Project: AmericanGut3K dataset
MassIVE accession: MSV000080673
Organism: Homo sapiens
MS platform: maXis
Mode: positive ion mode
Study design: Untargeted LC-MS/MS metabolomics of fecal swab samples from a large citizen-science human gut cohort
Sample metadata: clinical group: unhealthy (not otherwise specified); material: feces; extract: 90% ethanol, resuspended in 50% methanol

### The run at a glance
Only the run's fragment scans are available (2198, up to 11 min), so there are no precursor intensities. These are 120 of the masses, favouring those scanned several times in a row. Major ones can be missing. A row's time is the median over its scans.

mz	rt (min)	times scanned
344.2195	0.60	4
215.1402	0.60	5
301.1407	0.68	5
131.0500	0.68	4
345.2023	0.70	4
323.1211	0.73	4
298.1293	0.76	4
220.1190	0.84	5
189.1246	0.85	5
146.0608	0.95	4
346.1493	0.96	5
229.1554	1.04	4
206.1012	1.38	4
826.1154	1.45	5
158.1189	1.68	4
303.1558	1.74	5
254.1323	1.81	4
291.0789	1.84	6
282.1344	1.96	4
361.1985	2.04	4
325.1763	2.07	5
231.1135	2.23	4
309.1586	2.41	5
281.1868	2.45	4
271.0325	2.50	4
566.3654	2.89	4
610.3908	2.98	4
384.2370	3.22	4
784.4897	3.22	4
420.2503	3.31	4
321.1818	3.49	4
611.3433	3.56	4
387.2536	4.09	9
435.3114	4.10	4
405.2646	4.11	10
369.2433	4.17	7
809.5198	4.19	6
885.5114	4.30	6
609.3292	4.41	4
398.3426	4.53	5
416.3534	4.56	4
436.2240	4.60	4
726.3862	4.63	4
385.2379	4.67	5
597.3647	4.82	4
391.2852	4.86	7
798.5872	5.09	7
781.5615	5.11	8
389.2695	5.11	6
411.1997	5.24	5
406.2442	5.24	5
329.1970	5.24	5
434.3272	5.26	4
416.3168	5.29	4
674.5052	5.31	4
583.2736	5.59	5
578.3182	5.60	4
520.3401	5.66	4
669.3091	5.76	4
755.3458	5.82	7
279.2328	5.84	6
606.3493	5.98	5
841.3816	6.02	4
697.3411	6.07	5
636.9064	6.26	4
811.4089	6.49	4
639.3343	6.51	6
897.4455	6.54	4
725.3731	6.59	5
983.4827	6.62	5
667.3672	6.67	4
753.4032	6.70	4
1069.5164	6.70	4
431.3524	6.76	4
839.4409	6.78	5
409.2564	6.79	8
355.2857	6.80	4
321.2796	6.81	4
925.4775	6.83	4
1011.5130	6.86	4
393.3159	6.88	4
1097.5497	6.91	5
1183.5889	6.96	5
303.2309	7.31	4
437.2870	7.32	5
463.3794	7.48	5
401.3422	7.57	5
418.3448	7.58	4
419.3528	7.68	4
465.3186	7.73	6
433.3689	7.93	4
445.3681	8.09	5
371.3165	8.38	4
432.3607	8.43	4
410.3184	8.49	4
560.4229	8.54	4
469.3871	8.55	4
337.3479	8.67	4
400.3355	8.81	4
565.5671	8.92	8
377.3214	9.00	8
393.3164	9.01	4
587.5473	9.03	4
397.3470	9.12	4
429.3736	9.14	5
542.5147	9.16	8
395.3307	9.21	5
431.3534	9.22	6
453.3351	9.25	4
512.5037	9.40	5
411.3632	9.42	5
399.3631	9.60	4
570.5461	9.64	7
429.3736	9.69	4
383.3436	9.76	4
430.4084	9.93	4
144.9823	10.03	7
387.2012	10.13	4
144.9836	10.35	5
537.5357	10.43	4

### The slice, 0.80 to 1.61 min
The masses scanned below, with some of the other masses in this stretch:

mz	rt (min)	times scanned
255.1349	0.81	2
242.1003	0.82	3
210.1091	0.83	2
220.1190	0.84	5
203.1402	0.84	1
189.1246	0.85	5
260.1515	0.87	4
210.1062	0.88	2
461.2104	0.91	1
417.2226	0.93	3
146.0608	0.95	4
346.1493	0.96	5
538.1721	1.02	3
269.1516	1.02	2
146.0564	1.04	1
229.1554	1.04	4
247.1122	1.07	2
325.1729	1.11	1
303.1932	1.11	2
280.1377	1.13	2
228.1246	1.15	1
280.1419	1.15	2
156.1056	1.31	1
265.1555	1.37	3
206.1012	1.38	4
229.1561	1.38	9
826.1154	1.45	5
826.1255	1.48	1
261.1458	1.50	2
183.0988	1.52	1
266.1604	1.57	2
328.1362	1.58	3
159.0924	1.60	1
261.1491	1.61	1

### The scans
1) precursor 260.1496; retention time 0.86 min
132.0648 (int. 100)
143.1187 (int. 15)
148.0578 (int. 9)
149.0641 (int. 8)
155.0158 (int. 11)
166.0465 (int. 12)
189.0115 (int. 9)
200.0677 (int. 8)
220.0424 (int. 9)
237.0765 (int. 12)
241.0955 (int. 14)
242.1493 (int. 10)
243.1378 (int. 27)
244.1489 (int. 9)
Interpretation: Formula: undetermined. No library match.

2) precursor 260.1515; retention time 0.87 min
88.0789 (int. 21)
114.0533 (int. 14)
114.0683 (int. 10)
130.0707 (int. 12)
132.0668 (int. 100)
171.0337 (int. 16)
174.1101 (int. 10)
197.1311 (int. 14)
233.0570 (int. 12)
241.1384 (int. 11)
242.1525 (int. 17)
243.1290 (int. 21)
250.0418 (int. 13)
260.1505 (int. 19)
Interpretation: Tentative composition C12H22NO5+. A better scan would help confirm this.

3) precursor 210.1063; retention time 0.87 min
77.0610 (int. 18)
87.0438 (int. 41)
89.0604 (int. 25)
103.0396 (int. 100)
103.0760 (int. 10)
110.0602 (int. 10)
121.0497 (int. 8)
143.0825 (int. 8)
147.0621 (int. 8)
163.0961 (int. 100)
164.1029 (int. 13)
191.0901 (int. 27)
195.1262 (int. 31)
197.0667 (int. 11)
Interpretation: Formula: undetermined. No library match.

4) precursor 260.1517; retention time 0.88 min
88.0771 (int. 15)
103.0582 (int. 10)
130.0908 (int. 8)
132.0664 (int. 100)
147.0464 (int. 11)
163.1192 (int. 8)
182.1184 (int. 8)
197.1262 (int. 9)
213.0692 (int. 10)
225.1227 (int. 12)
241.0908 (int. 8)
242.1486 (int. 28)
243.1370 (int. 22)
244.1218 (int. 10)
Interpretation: Small ions: 132.0664 C5H10NO3+, 88.0771 C4H10NO+. Formula: undetermined. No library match.

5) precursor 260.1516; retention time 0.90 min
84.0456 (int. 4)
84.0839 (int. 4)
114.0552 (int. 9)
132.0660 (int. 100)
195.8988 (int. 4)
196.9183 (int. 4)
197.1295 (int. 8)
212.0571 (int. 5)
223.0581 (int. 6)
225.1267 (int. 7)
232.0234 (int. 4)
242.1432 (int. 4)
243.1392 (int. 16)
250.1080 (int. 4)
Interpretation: Small ions: 132.0660 C5H10NO3+. Formula: undetermined. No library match.

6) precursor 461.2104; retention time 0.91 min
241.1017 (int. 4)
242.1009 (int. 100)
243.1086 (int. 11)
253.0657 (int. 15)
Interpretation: Composition C18H34N2NaO10+; not identified further. A better scan would help confirm this. Confidence 0.94.
Annotated peaks: 242.1009 C9H17NNaO5+ | 243.1086 C8H19O8+ | 253.0657 C5H14N2NaO8+

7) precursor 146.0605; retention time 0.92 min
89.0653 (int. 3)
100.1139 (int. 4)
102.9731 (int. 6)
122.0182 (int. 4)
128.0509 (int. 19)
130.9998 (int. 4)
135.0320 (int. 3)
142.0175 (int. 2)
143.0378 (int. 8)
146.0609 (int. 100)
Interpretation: Composition C9H8NO+; not identified further.

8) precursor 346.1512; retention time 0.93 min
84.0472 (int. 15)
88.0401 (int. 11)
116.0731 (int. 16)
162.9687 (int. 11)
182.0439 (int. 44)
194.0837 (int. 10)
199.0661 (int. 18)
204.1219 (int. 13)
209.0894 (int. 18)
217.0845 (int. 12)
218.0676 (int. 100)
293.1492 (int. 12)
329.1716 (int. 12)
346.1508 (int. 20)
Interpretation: Small ions: 88.0401 C3H6NO2+. Formula: undetermined. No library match.

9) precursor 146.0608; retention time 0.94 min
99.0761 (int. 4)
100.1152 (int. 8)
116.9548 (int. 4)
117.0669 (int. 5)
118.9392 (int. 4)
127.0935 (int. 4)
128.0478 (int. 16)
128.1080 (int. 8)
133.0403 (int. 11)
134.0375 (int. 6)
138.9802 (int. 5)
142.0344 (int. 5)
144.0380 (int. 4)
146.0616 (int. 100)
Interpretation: Composition C9H8NO+; not identified further. A better scan would help confirm this.

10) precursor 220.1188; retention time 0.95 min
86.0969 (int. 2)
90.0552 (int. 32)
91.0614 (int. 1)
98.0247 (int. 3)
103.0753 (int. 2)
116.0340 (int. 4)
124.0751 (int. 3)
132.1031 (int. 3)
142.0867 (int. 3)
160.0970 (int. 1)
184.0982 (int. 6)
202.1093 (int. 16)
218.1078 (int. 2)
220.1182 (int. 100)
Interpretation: Putatively pantothenic acid (C9H17NO5, [M+H]+): CC(C)(CO)C(O)C(=O)NCCC(=O)O.
Annotated peaks: 90.0552 C3H8NO2+ | 98.0247 C4H4NO2+ | 103.0753 C5H11O2+ (*C(O)C(C)(C)CO) | 116.0340 C4H6NO3+ (*C(=O)NCCC(=O)O) | 142.0867 C7H12NO2+ loss of C2H6O3 | 160.0970 C7H14NO3+ (*CNC(=O)C(O)C(C)(C)CO) | 184.0982 C9H14NO3+ loss of 2 H2O | 202.1093 C9H16NO4+ loss of H2O | 220.1182 C9H18NO5+ (precursor)

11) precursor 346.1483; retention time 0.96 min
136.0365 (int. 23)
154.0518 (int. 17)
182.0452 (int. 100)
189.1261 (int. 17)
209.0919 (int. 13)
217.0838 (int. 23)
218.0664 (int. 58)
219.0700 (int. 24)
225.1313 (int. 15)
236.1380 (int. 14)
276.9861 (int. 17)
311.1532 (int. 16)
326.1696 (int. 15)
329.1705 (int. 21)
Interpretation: Formula: undetermined. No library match.

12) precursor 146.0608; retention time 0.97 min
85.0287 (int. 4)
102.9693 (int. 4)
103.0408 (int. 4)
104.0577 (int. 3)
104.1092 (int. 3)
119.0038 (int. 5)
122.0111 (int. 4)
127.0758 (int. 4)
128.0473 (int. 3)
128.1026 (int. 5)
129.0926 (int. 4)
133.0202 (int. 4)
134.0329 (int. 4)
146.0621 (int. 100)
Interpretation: Composition C9H8NO+; not identified further. A better scan would help confirm this.

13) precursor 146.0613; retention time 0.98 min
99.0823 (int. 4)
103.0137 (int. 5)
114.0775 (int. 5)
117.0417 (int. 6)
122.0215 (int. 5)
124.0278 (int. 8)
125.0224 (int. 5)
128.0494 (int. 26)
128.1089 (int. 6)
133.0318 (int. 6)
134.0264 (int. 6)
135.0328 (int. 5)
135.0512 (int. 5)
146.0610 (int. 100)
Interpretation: Tentative composition C9H8NO+. A better scan would help confirm this.

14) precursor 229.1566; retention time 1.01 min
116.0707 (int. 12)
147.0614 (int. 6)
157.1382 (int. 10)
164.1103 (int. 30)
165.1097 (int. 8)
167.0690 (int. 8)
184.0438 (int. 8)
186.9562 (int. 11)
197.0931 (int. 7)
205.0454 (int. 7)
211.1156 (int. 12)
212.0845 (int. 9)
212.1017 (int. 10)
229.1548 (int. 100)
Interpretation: Tentative composition C11H21N2O3+. A better scan would help confirm this.

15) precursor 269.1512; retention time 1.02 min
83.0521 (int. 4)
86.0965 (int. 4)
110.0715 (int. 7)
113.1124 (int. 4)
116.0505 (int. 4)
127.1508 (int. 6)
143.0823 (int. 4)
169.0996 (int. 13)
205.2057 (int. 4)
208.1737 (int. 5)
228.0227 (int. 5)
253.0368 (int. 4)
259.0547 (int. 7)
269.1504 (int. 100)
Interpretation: Small ions: 143.0823 C6H11N2O2+, 110.0715 C5H8N3+, 86.0965 C5H12N+. Possible markers: 110.0715 (histidine immonium), 86.0965 (leucine or isoleucine immonium). Formula: undetermined. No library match.

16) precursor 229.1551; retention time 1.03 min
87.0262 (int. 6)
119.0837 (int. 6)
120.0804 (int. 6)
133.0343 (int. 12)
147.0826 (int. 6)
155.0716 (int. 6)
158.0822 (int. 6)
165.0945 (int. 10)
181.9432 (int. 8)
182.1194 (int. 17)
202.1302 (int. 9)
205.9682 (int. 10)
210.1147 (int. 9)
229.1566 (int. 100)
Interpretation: Tentative composition C11H21N2O3+. A better scan would help confirm this.

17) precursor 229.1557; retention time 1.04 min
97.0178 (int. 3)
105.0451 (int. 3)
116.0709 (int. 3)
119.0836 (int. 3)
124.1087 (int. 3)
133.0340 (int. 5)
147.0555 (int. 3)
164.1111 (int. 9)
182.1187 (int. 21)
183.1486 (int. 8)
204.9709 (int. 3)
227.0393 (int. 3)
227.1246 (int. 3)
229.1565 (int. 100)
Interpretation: Tentative composition C11H21N2O3+. A better scan would help confirm this.

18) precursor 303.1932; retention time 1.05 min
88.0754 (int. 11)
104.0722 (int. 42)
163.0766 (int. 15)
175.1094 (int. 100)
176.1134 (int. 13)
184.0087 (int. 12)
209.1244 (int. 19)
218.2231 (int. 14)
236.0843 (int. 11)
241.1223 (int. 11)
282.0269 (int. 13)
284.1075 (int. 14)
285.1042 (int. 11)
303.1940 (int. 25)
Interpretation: Small ions: 88.0754 C4H10NO+. Formula: undetermined. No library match.

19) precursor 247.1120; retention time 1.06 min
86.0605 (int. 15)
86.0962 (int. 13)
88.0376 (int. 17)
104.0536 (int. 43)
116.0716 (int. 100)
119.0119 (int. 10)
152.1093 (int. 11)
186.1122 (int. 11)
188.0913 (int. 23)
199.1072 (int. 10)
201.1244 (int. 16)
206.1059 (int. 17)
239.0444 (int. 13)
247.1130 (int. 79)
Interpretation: [M+H]+ of C10H18N2O3S; a weak lead is Methionylproline, CSCCC(N)C(=O)N1CCCC1C(=O)O or something close to it. Confidence 0.64. Class: Carboxylic acids and derivatives. A better scan would help confirm this.
Annotated peaks: 86.0605 C4H8NO+ | 86.0962 C5H12N+ | 104.0536 C4H10NS+ | 116.0716 C5H10NO2+ | 201.1244 C9H17N2O3+ loss of CH2S | 247.1130 C10H19N2O3S+ (precursor)

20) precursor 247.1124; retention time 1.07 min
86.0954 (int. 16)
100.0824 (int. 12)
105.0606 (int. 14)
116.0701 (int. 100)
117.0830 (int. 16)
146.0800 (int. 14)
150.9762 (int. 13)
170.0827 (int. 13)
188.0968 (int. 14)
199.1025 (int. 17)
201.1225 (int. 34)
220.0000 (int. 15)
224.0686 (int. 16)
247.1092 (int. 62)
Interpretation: Small ions: 170.0827 C8H12NO3+. Formula: undetermined. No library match.

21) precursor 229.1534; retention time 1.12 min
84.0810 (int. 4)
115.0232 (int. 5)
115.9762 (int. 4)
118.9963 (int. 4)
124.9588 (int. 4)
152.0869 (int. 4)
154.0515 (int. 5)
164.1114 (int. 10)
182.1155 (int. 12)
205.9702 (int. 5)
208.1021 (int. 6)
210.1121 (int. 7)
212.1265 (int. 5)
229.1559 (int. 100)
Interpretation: Tentative composition C11H21N2O3+. A better scan would help confirm this.

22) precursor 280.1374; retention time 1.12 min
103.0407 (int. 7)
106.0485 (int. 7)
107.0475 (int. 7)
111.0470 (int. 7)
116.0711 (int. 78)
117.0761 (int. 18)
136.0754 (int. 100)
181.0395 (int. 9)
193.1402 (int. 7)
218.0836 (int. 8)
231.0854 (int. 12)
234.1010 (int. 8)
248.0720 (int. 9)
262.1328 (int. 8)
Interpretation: Tentative composition C11H22NO7+. A better scan would help confirm this. Confidence 0.64.
Annotated peaks: 116.0711 C5H10NO2+ | 136.0754 C8H10NO+

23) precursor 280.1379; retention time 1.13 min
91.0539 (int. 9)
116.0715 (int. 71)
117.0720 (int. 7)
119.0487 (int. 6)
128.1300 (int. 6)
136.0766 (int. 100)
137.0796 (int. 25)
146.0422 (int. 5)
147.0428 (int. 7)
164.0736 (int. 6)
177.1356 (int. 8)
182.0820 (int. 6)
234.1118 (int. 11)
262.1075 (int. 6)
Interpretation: Tentative composition C11H22NO7+. A better scan would help confirm this. Confidence 0.66.
Annotated peaks: 91.0539 C7H7+ | 116.0715 C5H10NO2+ | 136.0766 C8H10NO+ | 182.0820 C9H12NO3+

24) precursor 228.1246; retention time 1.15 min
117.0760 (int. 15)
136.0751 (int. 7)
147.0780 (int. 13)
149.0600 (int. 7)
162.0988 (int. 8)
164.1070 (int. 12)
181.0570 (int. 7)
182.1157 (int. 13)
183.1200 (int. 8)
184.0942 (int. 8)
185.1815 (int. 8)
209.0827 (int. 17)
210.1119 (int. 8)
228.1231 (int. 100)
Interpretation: Tentative composition C11H18NO4+. A better scan would help confirm this.

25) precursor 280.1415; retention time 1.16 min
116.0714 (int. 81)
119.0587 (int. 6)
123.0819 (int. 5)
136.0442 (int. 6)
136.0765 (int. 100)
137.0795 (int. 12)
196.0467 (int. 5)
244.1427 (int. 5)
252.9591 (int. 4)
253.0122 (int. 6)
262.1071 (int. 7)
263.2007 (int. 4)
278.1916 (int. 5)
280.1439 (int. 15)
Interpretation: Tentative composition C11H22NO7+. A better scan would help confirm this. Confidence 0.68.
Annotated peaks: 116.0714 C5H10NO2+ | 123.0819 C8H11O+ | 136.0765 C8H10NO+ | 196.0467 C5H10NO7+ loss of C6H12

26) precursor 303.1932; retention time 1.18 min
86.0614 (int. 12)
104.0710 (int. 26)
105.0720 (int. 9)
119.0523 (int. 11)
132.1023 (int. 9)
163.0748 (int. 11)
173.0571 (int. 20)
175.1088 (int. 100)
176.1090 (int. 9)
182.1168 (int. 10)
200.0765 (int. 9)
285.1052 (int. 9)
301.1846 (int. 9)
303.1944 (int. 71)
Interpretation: Small ions: 104.0710 C4H10NO2+, 86.0614 C4H8NO+. Formula: undetermined. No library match.

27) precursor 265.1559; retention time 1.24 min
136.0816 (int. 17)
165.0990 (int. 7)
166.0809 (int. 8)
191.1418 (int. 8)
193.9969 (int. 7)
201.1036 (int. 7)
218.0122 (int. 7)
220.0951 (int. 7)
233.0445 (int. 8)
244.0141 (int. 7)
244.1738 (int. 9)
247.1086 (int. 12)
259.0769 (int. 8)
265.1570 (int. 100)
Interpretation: Tentative composition C14H21N2O3+. A better scan would help confirm this.

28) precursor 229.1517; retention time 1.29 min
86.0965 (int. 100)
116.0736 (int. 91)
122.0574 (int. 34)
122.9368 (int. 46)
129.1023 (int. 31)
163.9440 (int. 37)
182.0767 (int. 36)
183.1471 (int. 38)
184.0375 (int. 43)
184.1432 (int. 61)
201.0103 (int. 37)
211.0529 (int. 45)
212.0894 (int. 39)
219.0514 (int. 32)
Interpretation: Mass differences fit CH2O2 to 183.1471. Small ions: 86.0965 C5H12N+. Possible markers: 86.0965 (leucine or isoleucine immonium). Formula: undetermined. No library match.

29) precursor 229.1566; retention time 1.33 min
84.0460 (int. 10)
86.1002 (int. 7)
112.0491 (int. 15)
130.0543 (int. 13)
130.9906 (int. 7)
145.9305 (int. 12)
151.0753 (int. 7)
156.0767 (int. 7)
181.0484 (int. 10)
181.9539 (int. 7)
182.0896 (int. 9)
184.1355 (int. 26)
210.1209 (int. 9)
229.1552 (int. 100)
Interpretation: Tentative composition C11H21N2O3+. A better scan would help confirm this.

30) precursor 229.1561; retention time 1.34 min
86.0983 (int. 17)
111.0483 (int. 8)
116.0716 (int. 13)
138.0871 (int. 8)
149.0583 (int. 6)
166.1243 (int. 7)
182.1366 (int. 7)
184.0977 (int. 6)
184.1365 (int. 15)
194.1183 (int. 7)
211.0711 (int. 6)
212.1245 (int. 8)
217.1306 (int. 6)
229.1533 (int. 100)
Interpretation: Mass differences fit C2H7N to 184.0977. Small ions: 166.1243 C10H16NO+, 116.0716 C5H10NO2+. Formula: undetermined. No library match.

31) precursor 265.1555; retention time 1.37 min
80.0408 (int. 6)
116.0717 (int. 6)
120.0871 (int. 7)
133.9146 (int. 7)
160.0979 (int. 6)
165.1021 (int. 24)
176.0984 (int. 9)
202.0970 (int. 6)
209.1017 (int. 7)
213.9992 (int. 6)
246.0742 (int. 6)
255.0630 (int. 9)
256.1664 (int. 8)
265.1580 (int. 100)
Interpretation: Tentative composition C14H21N2O3+. A better scan would help confirm this.

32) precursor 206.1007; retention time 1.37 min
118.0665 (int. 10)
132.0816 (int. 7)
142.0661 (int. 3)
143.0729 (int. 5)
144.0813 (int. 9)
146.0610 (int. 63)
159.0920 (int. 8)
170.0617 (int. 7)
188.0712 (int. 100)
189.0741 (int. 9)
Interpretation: Small ions: 144.0813 C10H10N+, 132.0816 C9H10N+, 118.0665 C8H8N+. Formula: undetermined. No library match.

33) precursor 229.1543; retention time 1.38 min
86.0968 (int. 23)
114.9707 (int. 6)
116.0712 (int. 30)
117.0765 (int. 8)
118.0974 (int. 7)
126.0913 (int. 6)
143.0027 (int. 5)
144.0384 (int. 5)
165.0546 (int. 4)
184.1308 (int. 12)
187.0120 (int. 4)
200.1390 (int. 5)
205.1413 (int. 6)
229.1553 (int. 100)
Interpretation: C11H21N2O3+; most likely C11H20N2O3 as [M+H]+. No structure assigned.

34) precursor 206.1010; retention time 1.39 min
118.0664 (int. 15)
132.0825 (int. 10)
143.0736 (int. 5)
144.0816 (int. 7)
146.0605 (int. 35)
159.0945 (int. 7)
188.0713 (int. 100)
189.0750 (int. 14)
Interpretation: Small ions: 144.0816 C10H10N+, 118.0664 C8H8N+. Formula: undetermined. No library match.

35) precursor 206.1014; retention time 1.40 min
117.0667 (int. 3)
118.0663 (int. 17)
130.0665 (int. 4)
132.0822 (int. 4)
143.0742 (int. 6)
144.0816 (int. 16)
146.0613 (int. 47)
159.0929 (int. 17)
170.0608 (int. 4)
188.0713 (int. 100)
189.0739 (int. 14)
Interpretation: Small ions: 144.0816 C10H10N+, 118.0663 C8H8N+. Formula: undetermined. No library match.

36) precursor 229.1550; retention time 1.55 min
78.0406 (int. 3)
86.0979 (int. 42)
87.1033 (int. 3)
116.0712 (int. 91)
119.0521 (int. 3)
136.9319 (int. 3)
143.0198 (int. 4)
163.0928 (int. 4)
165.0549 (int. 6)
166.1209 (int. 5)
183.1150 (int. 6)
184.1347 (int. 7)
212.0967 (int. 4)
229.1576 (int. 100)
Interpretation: Small ions: 116.0712 C5H10NO2+, 86.0979 C5H12N+. Possible markers: 86.0979 (leucine or isoleucine immonium). Ranked ion formulas (unconfirmed): C11H21N2O3+, score 0.30. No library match.

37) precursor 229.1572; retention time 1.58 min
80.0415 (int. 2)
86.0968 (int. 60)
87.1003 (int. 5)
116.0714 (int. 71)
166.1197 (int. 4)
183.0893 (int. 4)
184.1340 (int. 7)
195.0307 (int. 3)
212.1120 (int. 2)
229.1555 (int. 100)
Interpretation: Small ions: 116.0714 C5H10NO2+. Formula: undetermined. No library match.

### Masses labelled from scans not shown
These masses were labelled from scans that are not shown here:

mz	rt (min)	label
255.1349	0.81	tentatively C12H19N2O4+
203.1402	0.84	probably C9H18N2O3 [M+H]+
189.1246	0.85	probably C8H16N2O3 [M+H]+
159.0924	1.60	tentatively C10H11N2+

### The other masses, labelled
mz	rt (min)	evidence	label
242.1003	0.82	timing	probably [M+Na]+ of the molecule that gives 220.1190 (putatively pantothenic acid)
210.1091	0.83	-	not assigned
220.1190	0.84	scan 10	putatively pantothenic acid, C9H17NO5 [M+H]+
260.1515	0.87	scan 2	tentatively C12H22NO5+
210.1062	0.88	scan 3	not assigned
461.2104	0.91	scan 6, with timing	probably [2M+Na]+ of the molecule that gives 220.1190 (putatively pantothenic acid)
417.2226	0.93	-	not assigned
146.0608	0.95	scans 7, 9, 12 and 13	probably C9H8NO+
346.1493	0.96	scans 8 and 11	not assigned
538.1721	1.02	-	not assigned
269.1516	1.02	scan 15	not assigned
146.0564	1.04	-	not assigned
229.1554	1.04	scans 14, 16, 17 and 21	tentatively C11H21N2O3+
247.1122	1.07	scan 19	tentatively Methionylproline or an isomer, C10H18N2O3S [M+H]+
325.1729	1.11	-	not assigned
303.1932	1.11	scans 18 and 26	not assigned
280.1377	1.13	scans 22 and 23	tentatively C11H22NO7+
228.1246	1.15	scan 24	tentatively C11H18NO4+
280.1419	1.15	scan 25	tentatively C11H22NO7+
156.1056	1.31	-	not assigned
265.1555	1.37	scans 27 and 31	tentatively C14H21N2O3+
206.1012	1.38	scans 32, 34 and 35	not assigned
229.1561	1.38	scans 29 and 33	probably C11H20N2O3 [M+H]+
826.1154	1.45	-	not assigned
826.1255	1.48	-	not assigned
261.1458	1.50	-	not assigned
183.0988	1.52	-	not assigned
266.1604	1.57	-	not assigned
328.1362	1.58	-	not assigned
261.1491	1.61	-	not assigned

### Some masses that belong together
- At 0.84 min, 3 masses probably come from one molecule, putatively pantothenic acid (C9H17NO5): 220.1190 [M+H]+, 242.1003 [M+Na]+ and 461.2104 [2M+Na]+.